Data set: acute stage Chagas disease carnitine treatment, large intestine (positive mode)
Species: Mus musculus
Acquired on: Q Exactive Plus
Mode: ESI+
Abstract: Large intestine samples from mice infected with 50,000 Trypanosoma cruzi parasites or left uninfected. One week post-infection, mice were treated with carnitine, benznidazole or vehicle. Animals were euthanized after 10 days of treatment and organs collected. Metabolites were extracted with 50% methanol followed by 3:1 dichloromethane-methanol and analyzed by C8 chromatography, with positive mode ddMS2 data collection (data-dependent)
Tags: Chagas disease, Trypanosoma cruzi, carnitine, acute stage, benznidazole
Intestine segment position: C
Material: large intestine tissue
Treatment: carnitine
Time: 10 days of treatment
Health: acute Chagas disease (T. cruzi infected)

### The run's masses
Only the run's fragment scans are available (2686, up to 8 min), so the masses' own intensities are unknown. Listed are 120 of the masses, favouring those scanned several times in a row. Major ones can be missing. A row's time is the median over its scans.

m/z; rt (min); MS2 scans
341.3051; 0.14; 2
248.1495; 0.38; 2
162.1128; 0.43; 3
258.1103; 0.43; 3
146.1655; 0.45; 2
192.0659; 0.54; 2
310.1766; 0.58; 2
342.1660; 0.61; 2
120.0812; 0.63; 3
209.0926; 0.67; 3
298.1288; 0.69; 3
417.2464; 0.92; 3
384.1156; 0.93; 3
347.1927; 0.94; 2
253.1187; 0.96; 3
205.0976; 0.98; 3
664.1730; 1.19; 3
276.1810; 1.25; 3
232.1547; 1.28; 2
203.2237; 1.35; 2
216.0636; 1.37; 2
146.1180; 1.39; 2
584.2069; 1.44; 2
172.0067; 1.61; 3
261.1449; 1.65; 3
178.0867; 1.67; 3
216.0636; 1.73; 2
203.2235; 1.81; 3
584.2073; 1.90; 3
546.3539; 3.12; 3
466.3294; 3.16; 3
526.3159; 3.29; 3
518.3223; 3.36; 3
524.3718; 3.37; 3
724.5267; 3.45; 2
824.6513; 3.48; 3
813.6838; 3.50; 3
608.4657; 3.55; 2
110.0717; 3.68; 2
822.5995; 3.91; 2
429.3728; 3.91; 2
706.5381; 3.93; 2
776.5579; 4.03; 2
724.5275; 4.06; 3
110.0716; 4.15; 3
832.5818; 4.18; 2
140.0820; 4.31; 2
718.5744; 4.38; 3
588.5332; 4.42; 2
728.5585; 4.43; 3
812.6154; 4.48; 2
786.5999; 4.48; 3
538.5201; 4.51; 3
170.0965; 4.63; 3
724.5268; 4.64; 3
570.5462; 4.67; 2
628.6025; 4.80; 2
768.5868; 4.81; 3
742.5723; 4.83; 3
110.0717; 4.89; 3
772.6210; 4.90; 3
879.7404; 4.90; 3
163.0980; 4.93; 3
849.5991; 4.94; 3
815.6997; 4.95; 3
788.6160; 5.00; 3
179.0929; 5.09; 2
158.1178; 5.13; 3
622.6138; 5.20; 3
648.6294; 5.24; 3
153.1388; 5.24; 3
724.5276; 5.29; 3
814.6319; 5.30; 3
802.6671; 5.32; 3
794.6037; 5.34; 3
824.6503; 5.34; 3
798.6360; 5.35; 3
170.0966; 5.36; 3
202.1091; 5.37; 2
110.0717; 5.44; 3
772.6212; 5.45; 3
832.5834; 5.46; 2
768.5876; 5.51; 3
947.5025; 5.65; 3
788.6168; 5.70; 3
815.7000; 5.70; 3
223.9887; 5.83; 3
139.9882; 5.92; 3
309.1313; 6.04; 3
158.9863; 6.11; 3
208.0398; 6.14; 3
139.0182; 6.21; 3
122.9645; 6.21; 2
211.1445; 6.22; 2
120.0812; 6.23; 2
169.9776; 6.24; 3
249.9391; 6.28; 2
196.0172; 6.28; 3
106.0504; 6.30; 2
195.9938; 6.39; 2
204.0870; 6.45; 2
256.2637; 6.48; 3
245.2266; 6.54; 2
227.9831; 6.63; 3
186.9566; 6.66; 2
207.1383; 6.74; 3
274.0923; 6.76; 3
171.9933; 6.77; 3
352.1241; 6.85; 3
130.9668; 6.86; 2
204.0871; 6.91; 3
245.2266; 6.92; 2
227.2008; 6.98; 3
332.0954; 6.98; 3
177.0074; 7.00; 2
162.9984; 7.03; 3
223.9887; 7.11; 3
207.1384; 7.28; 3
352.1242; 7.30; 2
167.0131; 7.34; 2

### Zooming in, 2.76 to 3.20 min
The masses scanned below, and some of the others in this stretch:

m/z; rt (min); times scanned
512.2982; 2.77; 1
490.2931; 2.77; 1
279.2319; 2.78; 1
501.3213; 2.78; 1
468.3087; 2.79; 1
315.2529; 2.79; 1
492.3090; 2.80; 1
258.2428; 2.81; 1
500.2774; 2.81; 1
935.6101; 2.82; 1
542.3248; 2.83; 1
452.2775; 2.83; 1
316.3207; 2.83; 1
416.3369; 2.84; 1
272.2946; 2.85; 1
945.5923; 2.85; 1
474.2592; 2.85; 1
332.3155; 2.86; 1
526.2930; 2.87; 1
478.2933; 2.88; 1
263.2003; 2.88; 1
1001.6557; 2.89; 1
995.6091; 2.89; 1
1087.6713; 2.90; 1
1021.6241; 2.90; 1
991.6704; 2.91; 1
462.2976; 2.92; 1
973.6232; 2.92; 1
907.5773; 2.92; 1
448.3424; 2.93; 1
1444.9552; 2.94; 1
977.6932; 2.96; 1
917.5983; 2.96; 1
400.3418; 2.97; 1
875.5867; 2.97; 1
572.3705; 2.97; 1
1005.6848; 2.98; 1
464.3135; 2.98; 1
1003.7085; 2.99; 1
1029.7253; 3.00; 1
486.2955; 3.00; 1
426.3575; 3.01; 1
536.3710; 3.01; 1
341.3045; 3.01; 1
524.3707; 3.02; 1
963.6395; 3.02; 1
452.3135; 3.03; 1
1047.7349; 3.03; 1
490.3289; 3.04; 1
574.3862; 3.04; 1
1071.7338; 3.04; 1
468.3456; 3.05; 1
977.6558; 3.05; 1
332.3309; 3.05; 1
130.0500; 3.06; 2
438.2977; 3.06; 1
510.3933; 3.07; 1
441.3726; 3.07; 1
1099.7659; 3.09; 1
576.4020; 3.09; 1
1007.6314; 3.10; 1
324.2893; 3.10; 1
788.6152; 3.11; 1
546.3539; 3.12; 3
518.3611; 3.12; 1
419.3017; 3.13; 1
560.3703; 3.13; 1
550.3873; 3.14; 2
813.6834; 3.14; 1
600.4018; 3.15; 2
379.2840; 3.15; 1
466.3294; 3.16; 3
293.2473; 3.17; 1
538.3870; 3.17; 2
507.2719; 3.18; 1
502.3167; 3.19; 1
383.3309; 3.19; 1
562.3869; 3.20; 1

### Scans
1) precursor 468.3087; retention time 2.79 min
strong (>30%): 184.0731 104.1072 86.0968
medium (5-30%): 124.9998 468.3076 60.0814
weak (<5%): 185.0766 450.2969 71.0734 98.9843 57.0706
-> Peaks explained: 184.0731 C5H15NO4P+, 104.1072 C5H14NO+, 86.0968 C5H12N+. Fragments are those of a lysophosphatidylcholine. Mass fits LPC 14:0, C22H46NO7P, as [M+H]+.

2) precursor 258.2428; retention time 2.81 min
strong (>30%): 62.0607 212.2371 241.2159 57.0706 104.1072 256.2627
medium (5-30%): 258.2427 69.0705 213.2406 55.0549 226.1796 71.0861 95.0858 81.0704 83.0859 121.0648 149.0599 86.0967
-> Fragment formulas: 212.2371 C14H30N+, 62.0607 C2H8NO+. N-acylethanolamine; NAE 13:0; C15H31NO2; [M+H]+.

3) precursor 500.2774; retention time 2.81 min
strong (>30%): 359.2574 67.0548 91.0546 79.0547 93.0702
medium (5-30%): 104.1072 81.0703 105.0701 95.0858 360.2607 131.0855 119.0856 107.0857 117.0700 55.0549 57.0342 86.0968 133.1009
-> Assigned ions: 359.2574 C23H35O3+, 67.0548 C5H7+. lysophosphatidylethanolamine; LPE 20:5; C25H42NO7P; [M+H]+.

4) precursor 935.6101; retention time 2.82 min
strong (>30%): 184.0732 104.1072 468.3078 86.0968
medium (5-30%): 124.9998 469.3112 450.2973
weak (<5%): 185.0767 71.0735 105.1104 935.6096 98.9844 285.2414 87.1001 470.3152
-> Appears at about the same time as scan 1, and together they fit one molecule, C22H46NO7P, as [M+H]+ there and [2M+H]+ here. That would make the ion C44H93N2O14P2+.

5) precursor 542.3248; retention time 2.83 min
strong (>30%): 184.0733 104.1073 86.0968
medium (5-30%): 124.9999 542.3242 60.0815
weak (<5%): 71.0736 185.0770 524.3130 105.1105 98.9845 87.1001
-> Fragment formulas: 184.0733 C5H15NO4P+, 104.1073 C5H14NO+. Lipid: LPC 20:5 (C28H48NO7P, [M+H]+).

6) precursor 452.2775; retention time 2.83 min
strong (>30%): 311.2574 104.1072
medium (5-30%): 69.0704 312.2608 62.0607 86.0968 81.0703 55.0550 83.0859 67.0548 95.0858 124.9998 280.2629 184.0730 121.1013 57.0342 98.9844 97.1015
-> Fragments: 311.2574 C19H35O3+, 104.1072 C5H14NO+, 69.0704 C5H9+, 62.0607 C2H8NO+. Ion formula C21H43NO7P+; adduct and structure open. (p = 1.00)

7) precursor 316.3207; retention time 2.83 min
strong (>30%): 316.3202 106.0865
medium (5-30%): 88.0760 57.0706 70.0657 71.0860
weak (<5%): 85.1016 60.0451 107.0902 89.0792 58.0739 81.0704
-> Fragments: 85.1016 C6H13+, 71.0860 C5H11+, 57.0706 C4H9+. Ion formula C19H42NO2+; adduct and structure open. (p = 1.00)

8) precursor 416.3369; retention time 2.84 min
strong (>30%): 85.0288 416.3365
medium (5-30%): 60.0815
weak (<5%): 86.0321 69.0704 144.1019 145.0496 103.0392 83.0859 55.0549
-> Fragment formulas: 85.0288 C4H5O2+, 60.0815 C3H10N+. Lipid: CAR 16:0;O (C23H45NO5, [M+H]+).

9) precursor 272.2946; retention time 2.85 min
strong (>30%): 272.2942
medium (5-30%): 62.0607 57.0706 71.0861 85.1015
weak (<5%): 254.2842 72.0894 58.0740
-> Fragment formulas: 71.0861 C5H11+, 62.0607 C2H8NO+, 57.0706 C4H9+. Likely formula C17H37NO ([M+H]+, ion C17H38NO+). (p = 0.99).
Structure candidates for C17H37NO [M+H]+, most likely first: CCCCCCCCCCCCCC(C)NCCO (in silico), p=0.12 | 2-pentadecoxyethanamine, CCCCCCCCCCCCCCCOCCN, p=0.10 | not listed, p=0.78

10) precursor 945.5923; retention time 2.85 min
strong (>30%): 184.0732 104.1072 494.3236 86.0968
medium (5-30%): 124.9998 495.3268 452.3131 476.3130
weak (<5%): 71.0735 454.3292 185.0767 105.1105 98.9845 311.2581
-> Small ions: 104.1072 C5H14NO+, 86.0968 C5H12N+. No formula scored well. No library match.

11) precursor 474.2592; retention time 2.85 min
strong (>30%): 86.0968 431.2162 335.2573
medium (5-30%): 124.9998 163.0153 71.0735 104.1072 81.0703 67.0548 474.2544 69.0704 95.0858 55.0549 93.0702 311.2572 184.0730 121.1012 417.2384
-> Probably LPE 16:1, C21H42NO7P, as [M+Na]+. (p = 0.80)

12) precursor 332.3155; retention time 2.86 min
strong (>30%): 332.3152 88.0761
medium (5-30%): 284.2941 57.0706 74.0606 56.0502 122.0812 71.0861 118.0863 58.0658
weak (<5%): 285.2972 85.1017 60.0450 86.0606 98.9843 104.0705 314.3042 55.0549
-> Assigned ions: 284.2941 C18H38NO+, 88.0761 C4H10NO+, 57.0706 C4H9+. Ion formula C19H42NO3+; adduct and structure open. (p = 0.97).
Structure candidates for C19H42NO3 [M]+, most likely first: CCCCCCCCCCCCCCC[N+](O)(CCO)CCO (in silico), p=0.14 | not listed, p=0.86

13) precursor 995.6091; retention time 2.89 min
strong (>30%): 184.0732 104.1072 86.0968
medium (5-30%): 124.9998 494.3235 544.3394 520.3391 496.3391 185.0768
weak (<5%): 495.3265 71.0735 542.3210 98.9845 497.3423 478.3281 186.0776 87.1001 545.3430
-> Small ions: 104.1072 C5H14NO+, 86.0968 C5H12N+. No formula scored well. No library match.

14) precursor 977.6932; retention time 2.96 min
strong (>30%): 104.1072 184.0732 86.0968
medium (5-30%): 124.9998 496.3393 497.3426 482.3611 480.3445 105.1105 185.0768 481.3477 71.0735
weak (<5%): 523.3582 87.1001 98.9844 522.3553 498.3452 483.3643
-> Small ions: 104.1072 C5H14NO+, 86.0968 C5H12N+. No formula scored well. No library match.

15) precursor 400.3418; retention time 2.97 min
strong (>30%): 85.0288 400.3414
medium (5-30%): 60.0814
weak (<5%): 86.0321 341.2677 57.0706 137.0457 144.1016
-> Fragments: 85.0288 C4H5O2+, 60.0814 C3H10N+. Ion formula C23H46NO4+; adduct and structure open. (p = 1.00) Likely class: Fatty Acyls.

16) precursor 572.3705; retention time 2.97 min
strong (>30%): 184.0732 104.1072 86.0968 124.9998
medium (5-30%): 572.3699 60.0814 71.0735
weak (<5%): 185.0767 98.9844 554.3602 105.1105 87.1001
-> Ion formula C28H56NNaO7P+; adduct and structure open. This ion alone may not settle the call. (p = 0.94)

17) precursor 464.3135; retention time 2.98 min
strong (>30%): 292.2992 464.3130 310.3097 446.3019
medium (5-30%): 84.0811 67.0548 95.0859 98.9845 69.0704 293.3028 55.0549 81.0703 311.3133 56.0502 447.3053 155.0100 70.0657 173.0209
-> Peaks explained: 446.3019 C23H45NO5P+, 310.3097 C20H40NO+, 292.2992 C20H38N+, 95.0859 C7H11+, 84.0811 C5H10N+, 67.0548 C5H7+. Ion formula C23H47NO6P+; adduct and structure open. (p = 1.00)

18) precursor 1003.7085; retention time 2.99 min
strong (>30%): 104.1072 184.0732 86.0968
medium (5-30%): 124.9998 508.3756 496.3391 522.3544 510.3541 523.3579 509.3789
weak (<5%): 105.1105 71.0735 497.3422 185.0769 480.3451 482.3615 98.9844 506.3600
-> Small ions: 104.1072 C5H14NO+, 86.0968 C5H12N+. No formula scored well. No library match.

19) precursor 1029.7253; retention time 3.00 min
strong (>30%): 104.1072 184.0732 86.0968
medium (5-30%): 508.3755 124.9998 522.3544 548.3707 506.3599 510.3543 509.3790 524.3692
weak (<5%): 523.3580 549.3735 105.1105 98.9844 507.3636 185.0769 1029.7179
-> Ion formula C52H107N2O13P2+; adduct and structure open. This ion alone may not settle the call. (p = 0.92)

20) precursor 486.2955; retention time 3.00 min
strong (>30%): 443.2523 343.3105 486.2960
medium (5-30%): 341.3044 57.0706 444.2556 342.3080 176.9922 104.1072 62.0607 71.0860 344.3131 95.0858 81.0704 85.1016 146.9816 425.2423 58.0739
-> Assigned product ions: 443.2523 C21H41NaO6P+, 341.3044 C21H41O3+, 176.9922 C3H7NaO5P+, 57.0706 C4H9+. Probably LPE O-18:2, C23H46NO6P, as [M+Na]+. (p = 0.76)

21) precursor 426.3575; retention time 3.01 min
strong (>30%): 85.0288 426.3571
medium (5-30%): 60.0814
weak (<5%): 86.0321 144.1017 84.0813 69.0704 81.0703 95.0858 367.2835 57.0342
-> Fragments: 85.0288 C4H5O2+, 60.0814 C3H10N+. Ion formula C25H48NO4+; adduct and structure open. (p = 1.00)

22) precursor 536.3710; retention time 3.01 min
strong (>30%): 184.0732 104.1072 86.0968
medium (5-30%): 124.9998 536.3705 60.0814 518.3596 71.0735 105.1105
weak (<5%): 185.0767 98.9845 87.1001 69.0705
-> Fragments: 184.0732 C5H15NO4P+, 104.1072 C5H14NO+. Level 3: LPC 19:1 | C27H54NO7P | [M+H]+.

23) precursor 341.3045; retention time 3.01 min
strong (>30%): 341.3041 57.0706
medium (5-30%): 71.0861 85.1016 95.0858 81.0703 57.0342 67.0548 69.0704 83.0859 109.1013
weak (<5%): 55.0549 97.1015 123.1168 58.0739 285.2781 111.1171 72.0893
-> Fragments: 95.0858 C7H11+, 85.1016 C6H13+, 81.0703 C6H9+, 71.0861 C5H11+, 57.0706 C4H9+, 57.0342 C3H5O+. Ion formula C21H41O3+; adduct and structure open. (p = 1.00)

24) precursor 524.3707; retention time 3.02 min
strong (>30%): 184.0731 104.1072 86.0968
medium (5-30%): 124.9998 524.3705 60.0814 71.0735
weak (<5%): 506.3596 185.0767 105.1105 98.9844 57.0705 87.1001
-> Fragment formulas: 506.3596 C26H53NO6P+, 184.0731 C5H15NO4P+, 124.9998 C2H6O4P+, 104.1072 C5H14NO+, 86.0968 C5H12N+, 60.0814 C3H10N+. Fragments are those of a lysophosphatidylcholine. Mass fits LPC 18:0, C26H54NO7P, as [M+H]+. Branching and the place of the chain on the backbone are not determined.

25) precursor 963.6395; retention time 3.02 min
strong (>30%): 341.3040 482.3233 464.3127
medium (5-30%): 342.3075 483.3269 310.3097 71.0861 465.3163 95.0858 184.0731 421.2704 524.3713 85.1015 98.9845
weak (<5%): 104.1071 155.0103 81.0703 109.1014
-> Assigned product ions: 464.3127 C23H47NO6P+, 341.3040 C21H41O3+. Ion formula C46H97N2O14P2+; adduct and structure open. (p = 0.95)

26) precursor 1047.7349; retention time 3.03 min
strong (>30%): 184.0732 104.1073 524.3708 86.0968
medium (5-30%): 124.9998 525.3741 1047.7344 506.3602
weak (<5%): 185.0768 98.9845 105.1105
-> Comes out with scan 24, and together they fit one molecule, C26H54NO7P, as [M+H]+ there and [2M+H]+ here. That would make the ion C52H109N2O14P2+.

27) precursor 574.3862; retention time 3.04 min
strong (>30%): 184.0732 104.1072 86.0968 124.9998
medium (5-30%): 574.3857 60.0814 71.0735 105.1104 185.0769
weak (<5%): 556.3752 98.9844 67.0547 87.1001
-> Assigned product ions: 184.0732 C5H15NO4P+, 124.9998 C2H6O4P+, 104.1072 C5H14NO+, 86.0968 C5H12N+. Level 3: LPC 22:3 | C30H56NO7P | [M+H]+.

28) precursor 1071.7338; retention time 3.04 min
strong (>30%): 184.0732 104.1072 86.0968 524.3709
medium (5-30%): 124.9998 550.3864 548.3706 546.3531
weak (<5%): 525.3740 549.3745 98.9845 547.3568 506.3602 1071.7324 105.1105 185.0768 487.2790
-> Comes out with scan 22, and the two masses fit one molecule, C27H54NO7P, as [M+H]+ there and [2M+H]+ here. [2M+H]+ of LPC 19:1, C27H54NO7P. This ion alone may not settle the call. (p = 0.91)

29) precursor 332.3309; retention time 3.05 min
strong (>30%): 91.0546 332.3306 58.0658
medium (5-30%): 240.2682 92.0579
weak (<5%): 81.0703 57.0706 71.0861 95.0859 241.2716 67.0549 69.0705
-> Fragment formulas: 240.2682 C16H34N+, 91.0546 C7H7+, 81.0703 C6H9+, 58.0658 C3H8N+. [M]+ of C23H42N: Benzyl-dimethyl-tetradecylammonium, CCCCCCCCCCCCCC[N+](C)(C)Cc1ccccc1, or an isomer much like it. (p = 0.94)

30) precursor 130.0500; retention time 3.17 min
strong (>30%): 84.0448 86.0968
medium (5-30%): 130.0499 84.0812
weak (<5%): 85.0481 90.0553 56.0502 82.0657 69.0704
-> Ion formula C5H8NO3+; adduct and structure open. (p = 1.00) Likely class: Carboxylic acids and derivatives. Possibly formed in the source.

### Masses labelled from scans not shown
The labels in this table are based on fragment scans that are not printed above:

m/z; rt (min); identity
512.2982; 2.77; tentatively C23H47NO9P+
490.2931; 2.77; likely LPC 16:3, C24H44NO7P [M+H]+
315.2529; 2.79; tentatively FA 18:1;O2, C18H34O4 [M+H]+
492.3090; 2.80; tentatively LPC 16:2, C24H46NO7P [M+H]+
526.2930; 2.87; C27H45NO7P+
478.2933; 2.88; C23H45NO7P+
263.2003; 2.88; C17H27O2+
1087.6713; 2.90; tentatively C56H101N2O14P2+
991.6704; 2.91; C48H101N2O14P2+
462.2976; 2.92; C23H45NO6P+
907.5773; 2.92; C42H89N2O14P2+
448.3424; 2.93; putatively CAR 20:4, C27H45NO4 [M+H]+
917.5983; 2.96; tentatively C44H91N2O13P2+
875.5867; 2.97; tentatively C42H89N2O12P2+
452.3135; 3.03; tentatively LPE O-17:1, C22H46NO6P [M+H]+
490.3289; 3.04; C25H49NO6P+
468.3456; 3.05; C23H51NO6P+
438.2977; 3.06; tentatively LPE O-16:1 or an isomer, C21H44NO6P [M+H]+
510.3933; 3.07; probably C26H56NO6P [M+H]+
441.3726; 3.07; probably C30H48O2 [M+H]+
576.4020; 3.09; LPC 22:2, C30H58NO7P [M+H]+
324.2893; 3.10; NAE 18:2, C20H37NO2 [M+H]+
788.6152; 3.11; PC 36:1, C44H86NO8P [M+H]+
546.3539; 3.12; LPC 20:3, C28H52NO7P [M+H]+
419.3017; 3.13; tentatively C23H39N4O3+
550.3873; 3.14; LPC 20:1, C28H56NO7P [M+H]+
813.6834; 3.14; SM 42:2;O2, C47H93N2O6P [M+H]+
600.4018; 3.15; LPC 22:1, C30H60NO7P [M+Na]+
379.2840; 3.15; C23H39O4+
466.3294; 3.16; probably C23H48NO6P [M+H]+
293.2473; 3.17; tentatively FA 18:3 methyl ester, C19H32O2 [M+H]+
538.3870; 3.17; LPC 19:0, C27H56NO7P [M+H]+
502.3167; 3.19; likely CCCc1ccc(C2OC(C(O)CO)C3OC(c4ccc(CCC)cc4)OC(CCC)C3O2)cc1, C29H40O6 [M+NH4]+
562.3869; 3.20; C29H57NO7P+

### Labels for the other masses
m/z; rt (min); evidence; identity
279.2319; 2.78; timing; probably [M+H-2H2O]+ of the molecule that gives 315.2529 (tentatively FA 18:1;O2)
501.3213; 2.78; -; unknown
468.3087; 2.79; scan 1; LPC 14:0, C22H46NO7P [M+H]+
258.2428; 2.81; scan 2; NAE 13:0, C15H31NO2 [M+H]+
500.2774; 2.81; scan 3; LPE 20:5, C25H42NO7P [M+H]+
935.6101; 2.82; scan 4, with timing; probably [2M+H]+ of the molecule that gives 468.3087 (LPC 14:0)
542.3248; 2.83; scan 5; LPC 20:5, C28H48NO7P [M+H]+
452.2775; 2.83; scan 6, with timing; probably [M+H]+ of the molecule that gives 474.2592 (likely LPE 16:1)
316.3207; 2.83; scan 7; C19H42NO2+
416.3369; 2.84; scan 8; CAR 16:0;O, C23H45NO5 [M+H]+
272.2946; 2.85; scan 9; probably C17H37NO [M+H]+
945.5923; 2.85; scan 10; unknown
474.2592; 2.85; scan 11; likely LPE 16:1, C21H42NO7P [M+Na]+
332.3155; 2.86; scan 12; C19H42NO3+
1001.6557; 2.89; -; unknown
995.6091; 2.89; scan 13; unknown
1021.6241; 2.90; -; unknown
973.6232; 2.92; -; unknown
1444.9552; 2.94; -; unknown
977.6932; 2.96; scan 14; unknown
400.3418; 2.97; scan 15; C23H46NO4+
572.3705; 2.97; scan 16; probably C28H56NNaO7P+
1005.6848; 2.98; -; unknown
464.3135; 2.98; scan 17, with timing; probably [M+H]+ of the molecule that gives 486.2955 (likely LPE O-18:2)
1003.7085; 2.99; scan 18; unknown
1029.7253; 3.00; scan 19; probably C52H107N2O13P2+
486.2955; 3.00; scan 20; likely LPE O-18:2, C23H46NO6P [M+Na]+
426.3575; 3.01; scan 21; C25H48NO4+
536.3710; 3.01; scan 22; LPC 19:1, C27H54NO7P [M+H]+
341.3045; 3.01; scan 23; C21H41O3+
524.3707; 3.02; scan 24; LPC 18:0, C26H54NO7P [M+H]+
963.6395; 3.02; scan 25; C46H97N2O14P2+
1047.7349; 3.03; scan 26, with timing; probably [2M+H]+ of the molecule that gives 524.3707 (LPC 18:0)
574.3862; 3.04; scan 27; LPC 22:3, C30H56NO7P [M+H]+
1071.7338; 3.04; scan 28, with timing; probably [2M+H]+ of the molecule that gives 536.3710 (LPC 19:1)
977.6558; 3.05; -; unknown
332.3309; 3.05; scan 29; Benzyl-dimethyl-tetradecylammonium or an isomer, C23H42N [M]+, usually a lab contaminant
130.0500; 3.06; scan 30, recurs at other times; C5H8NO3+ (perhaps background, or a peak's tail)
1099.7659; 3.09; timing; probably [2M+H]+ of the molecule that gives 550.3873 (LPC 20:1)
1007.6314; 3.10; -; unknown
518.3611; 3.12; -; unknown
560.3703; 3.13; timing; probably [M+Na]+ of the molecule that gives 538.3870 (LPC 19:0)
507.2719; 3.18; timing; probably [M+Na]+ of the molecule that gives 502.3167 (C29H40O6)
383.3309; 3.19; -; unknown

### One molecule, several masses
- At 2.79 min, 2 masses probably come from one molecule, LPC 14:0 (C22H46NO7P): 468.3087 [M+H]+ and 935.6101 [2M+H]+.
- At 2.79 min, 2 masses probably come from one molecule, tentatively FA 18:1;O2 (C18H34O4): 315.2529 [M+H]+ and 279.2319 [M+H-2H2O]+.
- At 2.85 min, 2 masses probably come from one molecule, likely LPE 16:1 (C21H42NO7P): 474.2592 [M+Na]+ and 452.2775 [M+H]+.
- At 3.00 min, 2 masses probably come from one molecule, likely LPE O-18:2 (C23H46NO6P): 486.2955 [M+Na]+ and 464.3135 [M+H]+.
- At 3.01 min, 2 masses probably come from one molecule, LPC 19:1 (C27H54NO7P): 536.3710 [M+H]+ and 1071.7338 [2M+H]+.
- At 3.02 min, 2 masses probably come from one molecule, LPC 18:0 (C26H54NO7P): 524.3707 [M+H]+ and 1047.7349 [2M+H]+.
- At 3.14 min, 2 masses probably come from one molecule, LPC 20:1 (C28H56NO7P): 550.3873 [M+H]+ and 1099.7659 [2M+H]+.
- At 3.17 min, 2 masses probably come from one molecule, LPC 19:0 (C27H56NO7P): 538.3870 [M+H]+ and 560.3703 [M+Na]+.
- At 3.19 min, 2 masses probably come from one molecule, likely CCCc1ccc(C2OC(C(O)CO)C3OC(c4ccc(CCC)cc4)OC(CCC)C3O2)cc1 (C29H40O6): 502.3167 [M+NH4]+ and 507.2719 [M+Na]+.